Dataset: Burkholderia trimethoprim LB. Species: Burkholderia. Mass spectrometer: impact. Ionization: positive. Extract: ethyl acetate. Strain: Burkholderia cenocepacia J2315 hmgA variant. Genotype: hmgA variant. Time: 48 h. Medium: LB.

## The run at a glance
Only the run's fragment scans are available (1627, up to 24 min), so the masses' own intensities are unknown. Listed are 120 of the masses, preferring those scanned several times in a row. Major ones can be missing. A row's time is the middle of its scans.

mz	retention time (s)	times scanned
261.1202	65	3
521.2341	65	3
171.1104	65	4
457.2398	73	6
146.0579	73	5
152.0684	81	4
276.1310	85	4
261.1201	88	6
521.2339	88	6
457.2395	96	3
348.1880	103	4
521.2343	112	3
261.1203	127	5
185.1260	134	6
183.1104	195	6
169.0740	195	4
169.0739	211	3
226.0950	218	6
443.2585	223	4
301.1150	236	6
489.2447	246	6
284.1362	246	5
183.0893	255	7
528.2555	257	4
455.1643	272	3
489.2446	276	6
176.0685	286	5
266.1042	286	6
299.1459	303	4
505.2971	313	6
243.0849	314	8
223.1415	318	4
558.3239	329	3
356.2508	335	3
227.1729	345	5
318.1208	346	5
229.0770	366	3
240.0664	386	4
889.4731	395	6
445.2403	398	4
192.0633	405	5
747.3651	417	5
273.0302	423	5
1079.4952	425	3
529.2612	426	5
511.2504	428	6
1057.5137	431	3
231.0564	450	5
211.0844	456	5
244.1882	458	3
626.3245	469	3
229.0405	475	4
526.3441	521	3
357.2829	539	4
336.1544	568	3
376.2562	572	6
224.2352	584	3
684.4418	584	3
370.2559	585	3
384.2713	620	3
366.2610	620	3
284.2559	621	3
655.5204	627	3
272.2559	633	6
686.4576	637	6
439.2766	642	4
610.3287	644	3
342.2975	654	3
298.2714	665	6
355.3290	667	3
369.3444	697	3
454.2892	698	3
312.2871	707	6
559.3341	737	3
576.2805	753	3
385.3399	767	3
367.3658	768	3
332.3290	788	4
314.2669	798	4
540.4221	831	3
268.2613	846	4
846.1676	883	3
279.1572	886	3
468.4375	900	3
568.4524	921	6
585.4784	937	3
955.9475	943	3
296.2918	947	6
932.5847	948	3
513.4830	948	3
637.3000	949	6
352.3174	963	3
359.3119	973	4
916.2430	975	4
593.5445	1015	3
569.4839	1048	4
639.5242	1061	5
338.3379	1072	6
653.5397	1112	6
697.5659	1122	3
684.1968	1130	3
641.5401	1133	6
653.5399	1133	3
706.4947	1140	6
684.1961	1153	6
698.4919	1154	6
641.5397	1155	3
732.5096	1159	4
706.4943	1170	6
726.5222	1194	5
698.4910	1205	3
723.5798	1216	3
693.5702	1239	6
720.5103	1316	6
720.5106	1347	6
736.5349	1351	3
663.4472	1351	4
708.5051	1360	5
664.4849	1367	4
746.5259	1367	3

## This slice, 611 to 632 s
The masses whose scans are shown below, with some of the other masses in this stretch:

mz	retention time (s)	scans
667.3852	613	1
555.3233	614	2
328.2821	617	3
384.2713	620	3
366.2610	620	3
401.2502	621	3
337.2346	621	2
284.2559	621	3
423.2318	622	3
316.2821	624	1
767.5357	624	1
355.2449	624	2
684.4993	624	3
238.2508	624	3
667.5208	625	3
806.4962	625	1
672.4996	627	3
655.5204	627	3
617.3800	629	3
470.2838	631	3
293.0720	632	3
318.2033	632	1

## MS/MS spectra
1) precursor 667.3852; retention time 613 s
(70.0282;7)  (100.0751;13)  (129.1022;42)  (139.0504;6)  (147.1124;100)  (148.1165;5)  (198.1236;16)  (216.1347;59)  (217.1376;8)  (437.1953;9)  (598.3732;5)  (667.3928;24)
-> Small ions: 147.1124 C6H15N2O2+, 129.1022 C6H13N2O+, 100.0751 C5H10NO+, 70.0282 C3H4NO+.

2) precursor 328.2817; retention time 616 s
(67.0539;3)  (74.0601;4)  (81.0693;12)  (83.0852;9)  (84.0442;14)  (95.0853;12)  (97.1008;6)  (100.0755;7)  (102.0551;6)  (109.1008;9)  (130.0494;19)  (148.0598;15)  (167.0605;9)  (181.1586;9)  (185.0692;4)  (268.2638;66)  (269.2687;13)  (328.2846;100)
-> The ion is C19H38NO3+.
Annotated peaks: 67.0539 C5H7+ | 74.0601 C3H8NO+ | 81.0693 C6H9+ | 83.0852 C6H11+ | 84.0442 C4H6NO+ | 95.0853 C7H11+ | 97.1008 C7H13+ | 100.0755 C5H10NO+ | 102.0551 C4H8NO2+ | 109.1008 C8H13+ | 130.0494 C5H8NO3+ | 181.1586 C12H21O+ | 268.2638 C17H34NO+ loss of C2H4O2 | 328.2846 C19H38NO3+ precursor

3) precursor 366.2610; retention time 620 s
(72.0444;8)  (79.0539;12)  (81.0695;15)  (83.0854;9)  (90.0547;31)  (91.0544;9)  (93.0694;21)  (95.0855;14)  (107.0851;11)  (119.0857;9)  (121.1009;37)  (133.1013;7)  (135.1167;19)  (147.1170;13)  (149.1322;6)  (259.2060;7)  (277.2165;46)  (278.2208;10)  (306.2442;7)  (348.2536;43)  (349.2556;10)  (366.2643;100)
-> The ion is C21H36NO4+.
Annotated peaks: 72.0444 C3H6NO+ | 79.0539 C6H7+ | 81.0695 C6H9+ | 83.0854 C6H11+ | 90.0547 C3H8NO2+ | 91.0544 C7H7+ | 93.0694 C7H9+ | 95.0855 C7H11+ | 107.0851 C8H11+ | 119.0857 C9H11+ | 121.1009 C9H13+ | 133.1013 C10H13+ | 135.1167 C10H15+ | 147.1170 C11H15+ | 149.1322 C11H17+ | 277.2165 C18H29O2+ loss of C3H7NO2 | 366.2643 C21H36NO4+ precursor

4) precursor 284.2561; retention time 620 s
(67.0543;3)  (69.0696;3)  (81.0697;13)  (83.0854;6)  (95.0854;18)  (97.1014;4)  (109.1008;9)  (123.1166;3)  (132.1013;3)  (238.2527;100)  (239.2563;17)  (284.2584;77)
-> The ion is C17H34NO2+.
Annotated peaks: 81.0697 C6H9+ | 83.0854 C6H11+ | 95.0854 C7H11+ | 109.1008 C8H13+ | 238.2527 C16H32N+ loss of CH2O2 | 284.2584 C17H34NO2+ precursor

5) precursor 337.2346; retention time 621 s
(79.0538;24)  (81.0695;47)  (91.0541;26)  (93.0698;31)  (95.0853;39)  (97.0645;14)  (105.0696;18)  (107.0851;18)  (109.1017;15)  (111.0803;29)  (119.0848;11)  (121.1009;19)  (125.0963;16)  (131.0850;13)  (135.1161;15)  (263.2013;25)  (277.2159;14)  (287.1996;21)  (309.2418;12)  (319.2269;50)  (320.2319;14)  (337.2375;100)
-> The ion is C20H33O4+.
Annotated peaks: 79.0538 C6H7+ | 81.0695 C6H9+ | 91.0541 C7H7+ | 93.0698 C7H9+ | 95.0853 C7H11+ | 97.0645 C6H9O+ | 105.0696 C8H9+ | 107.0851 C8H11+ | 109.1017 C8H13+ | 111.0803 C7H11O+ | 119.0848 C9H11+ | 121.1009 C9H13+ | 125.0963 C8H13O+ | 131.0850 C10H11+ | 135.1161 C10H15+ | 277.2159 C18H29O2+ loss of C2H4O2 | 287.1996 C19H27O2+ | 309.2418 C19H33O3+ loss of CO | 319.2269 C20H31O3+ loss of H2O | 337.2375 C20H33O4+ precursor

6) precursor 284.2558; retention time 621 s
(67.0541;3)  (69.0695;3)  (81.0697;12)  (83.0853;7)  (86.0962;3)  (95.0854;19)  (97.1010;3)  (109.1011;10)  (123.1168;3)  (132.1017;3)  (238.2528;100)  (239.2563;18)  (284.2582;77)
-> Likely formula C17H33NO2 ([M+H]+, ion C17H34NO2+).
Annotated peaks: 81.0697 C6H9+ | 83.0853 C6H11+ | 95.0854 C7H11+ | 109.1011 C8H13+ | 238.2528 C16H32N+ loss of CH2O2 | 284.2582 C17H34NO2+ precursor
Possible structures for C17H33NO2 [M+H]+ (probability): CCCCCCCCCCCC1CCCC(C(=O)O)N1 (in silico): 0.09 | CCCCCCC=CCCCCCCCC(N)C(=O)O (in silico): 0.08 | 5-dodecylpyrrolidine-2-carboxylic acid, CCCCCCCCCCCCC1CCC(C(=O)O)N1: 0.08 | none of these: 0.75

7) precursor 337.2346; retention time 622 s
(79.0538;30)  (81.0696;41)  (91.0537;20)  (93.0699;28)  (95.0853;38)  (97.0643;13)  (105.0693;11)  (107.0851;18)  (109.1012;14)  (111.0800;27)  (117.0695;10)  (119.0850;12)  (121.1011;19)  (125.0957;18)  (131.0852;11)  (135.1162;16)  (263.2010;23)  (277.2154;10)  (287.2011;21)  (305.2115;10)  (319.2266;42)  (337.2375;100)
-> The ion is C20H33O4+.
Annotated peaks: 79.0538 C6H7+ | 81.0696 C6H9+ | 91.0537 C7H7+ | 93.0699 C7H9+ | 95.0853 C7H11+ | 97.0643 C6H9O+ | 105.0693 C8H9+ | 107.0851 C8H11+ | 109.1012 C8H13+ | 111.0800 C7H11O+ | 117.0695 C9H9+ | 119.0850 C9H11+ | 121.1011 C9H13+ | 125.0957 C8H13O+ | 131.0852 C10H11+ | 135.1162 C10H15+ | 277.2154 C18H29O2+ loss of C2H4O2 | 319.2266 C20H31O3+ loss of H2O | 337.2375 C20H33O4+ precursor

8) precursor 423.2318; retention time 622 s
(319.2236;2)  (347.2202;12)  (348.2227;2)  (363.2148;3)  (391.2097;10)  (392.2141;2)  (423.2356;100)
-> Likely formula C21H36O7 ([M+Na]+, ion C21H36NaO7+).
Annotated peaks: 319.2236 C18H32NaO3+ | 347.2202 C21H31O4+ | 363.2148 C21H31O5+ | 423.2356 C21H36NaO7+ precursor

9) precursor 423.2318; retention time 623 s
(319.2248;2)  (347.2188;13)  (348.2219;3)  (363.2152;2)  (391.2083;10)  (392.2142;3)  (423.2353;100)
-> Likely formula C21H36O7 ([M+Na]+, ion C21H36NaO7+).
Annotated peaks: 347.2188 C19H32NaO4+ loss of C2H4O3 | 363.2152 C21H31O5+ | 391.2083 C20H32NaO6+ loss of CH4O | 423.2353 C21H36NaO7+ precursor

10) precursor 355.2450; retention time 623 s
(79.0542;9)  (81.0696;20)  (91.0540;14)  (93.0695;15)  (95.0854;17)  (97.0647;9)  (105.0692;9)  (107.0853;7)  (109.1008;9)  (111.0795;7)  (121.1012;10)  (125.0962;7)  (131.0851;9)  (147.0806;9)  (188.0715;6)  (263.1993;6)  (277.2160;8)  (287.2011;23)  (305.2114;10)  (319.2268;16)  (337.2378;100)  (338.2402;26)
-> Likely formula C20H34O5 ([M+H]+, ion C20H35O5+).

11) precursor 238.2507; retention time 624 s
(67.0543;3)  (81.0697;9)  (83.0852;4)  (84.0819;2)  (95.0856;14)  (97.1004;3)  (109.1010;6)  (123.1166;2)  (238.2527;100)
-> The ion is C16H32N+.
Annotated peaks: 67.0543 C5H7+ | 81.0697 C6H9+ | 83.0852 C6H11+ | 95.0856 C7H11+ | 97.1004 C7H13+ | 109.1010 C8H13+ | 123.1166 C9H15+ | 238.2527 C16H32N+ precursor

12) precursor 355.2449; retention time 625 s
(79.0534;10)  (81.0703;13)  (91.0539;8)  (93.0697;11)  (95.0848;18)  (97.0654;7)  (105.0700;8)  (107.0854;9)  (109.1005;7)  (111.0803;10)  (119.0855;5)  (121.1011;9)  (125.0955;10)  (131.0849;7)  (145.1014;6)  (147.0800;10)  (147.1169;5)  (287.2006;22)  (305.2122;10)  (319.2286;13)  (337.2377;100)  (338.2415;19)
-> Likely formula C20H34O5 ([M+H]+, ion C20H35O5+).

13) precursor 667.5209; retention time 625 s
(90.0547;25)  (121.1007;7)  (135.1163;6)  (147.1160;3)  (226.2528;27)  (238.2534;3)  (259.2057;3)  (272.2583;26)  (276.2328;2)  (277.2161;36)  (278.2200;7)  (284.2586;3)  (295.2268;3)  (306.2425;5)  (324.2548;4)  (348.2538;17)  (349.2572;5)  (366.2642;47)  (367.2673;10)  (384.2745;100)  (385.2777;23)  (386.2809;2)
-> Small ions: 135.1163 C10H15+, 121.1007 C9H13+, 90.0547 C3H8NO2+.

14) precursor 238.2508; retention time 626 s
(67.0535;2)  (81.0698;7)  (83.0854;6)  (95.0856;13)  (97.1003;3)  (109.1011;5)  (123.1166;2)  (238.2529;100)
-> The ion is C16H32N+.
Annotated peaks: 67.0535 C5H7+ | 81.0698 C6H9+ | 83.0854 C6H11+ | 95.0856 C7H11+ | 97.1003 C7H13+ | 109.1011 C8H13+ | 123.1166 C9H15+ | 238.2529 C16H32N+ precursor

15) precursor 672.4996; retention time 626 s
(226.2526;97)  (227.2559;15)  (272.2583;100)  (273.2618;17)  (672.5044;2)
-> Tentative formulas, best first: C37H70NO9+, score 0.33.

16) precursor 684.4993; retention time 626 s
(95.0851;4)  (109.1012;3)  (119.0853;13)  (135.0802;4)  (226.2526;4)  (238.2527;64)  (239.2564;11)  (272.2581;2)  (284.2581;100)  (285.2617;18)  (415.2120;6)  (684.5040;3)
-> Tentative formulas, best first: C38H70NO9+, score 0.67. If right, neutral C38H69NO9, [M+H]+. Under C38H70NO9+: peaks explained: 284.2581 C17H34NO2+, 238.2527 C16H32N+, 119.0853 C9H11+.

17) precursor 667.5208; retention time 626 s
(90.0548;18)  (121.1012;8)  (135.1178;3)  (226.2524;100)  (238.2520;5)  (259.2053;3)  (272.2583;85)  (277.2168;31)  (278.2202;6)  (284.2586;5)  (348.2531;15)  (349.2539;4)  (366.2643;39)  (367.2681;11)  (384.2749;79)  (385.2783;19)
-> Small ions: 121.1012 C9H13+, 90.0548 C3H8NO2+.

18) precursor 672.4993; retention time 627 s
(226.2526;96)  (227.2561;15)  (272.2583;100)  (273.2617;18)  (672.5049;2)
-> Tentative formulas, best first: C37H70NO9+, score 0.45.

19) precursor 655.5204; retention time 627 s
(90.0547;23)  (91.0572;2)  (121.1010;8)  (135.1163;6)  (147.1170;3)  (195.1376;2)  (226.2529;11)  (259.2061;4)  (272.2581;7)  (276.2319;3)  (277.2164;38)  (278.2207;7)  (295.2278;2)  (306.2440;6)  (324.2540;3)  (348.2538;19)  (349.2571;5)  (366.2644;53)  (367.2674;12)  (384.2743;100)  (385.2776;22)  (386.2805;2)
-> Small ions: 135.1163 C10H15+, 121.1010 C9H13+, 90.0547 C3H8NO2+.

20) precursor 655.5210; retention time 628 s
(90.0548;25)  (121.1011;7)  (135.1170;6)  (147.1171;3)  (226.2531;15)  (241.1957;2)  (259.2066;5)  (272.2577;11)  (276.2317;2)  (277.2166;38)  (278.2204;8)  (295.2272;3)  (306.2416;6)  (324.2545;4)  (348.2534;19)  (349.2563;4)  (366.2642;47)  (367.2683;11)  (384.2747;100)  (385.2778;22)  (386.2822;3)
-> Small ions: 135.1170 C10H15+, 121.1011 C9H13+, 90.0548 C3H8NO2+.

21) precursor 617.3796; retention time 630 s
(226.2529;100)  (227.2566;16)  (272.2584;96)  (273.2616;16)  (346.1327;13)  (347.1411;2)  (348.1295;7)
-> Tentative formulas, best first: C40H49N4O2+, score 0.16.

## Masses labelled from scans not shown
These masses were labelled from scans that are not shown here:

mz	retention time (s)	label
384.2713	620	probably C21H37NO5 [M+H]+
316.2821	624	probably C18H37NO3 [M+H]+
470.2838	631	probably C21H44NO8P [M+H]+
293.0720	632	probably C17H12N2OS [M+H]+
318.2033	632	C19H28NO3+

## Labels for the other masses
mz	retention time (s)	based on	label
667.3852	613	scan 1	not assigned
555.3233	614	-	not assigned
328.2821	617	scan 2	C19H38NO3+
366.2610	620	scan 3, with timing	probably [M+H-H2O]+ of the molecule that gives 384.2713 (C21H37NO5)
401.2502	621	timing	probably [M+H]+ of the molecule that gives 423.2318 (C21H36O7)
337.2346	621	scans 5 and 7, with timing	probably [M+H-H2O]+ of the molecule that gives 355.2449 (C20H34O5)
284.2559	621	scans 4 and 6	probably C17H33NO2 [M+H]+
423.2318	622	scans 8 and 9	probably C21H36O7 [M+Na]+
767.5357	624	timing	probably [2M+H]+ of the molecule that gives 384.2713 (C21H37NO5)
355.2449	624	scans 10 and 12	probably C20H34O5 [M+H]+
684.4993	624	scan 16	not assigned
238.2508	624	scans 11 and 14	C16H32N+
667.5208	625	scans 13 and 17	not assigned
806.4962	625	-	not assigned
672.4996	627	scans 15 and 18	not assigned
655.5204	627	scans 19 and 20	not assigned
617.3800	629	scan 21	not assigned

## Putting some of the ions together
- At 620 s, 3 masses probably come from one molecule, C21H37NO5: 384.2713 [M+H]+, 366.2610 [M+H-H2O]+ and 767.5357 [2M+H]+.
- At 622 s, 2 masses probably come from one molecule, C21H36O7: 423.2318 [M+Na]+ and 401.2502 [M+H]+.
- At 624 s, 2 masses probably come from one molecule, C20H34O5: 355.2449 [M+H]+ and 337.2346 [M+H-H2O]+.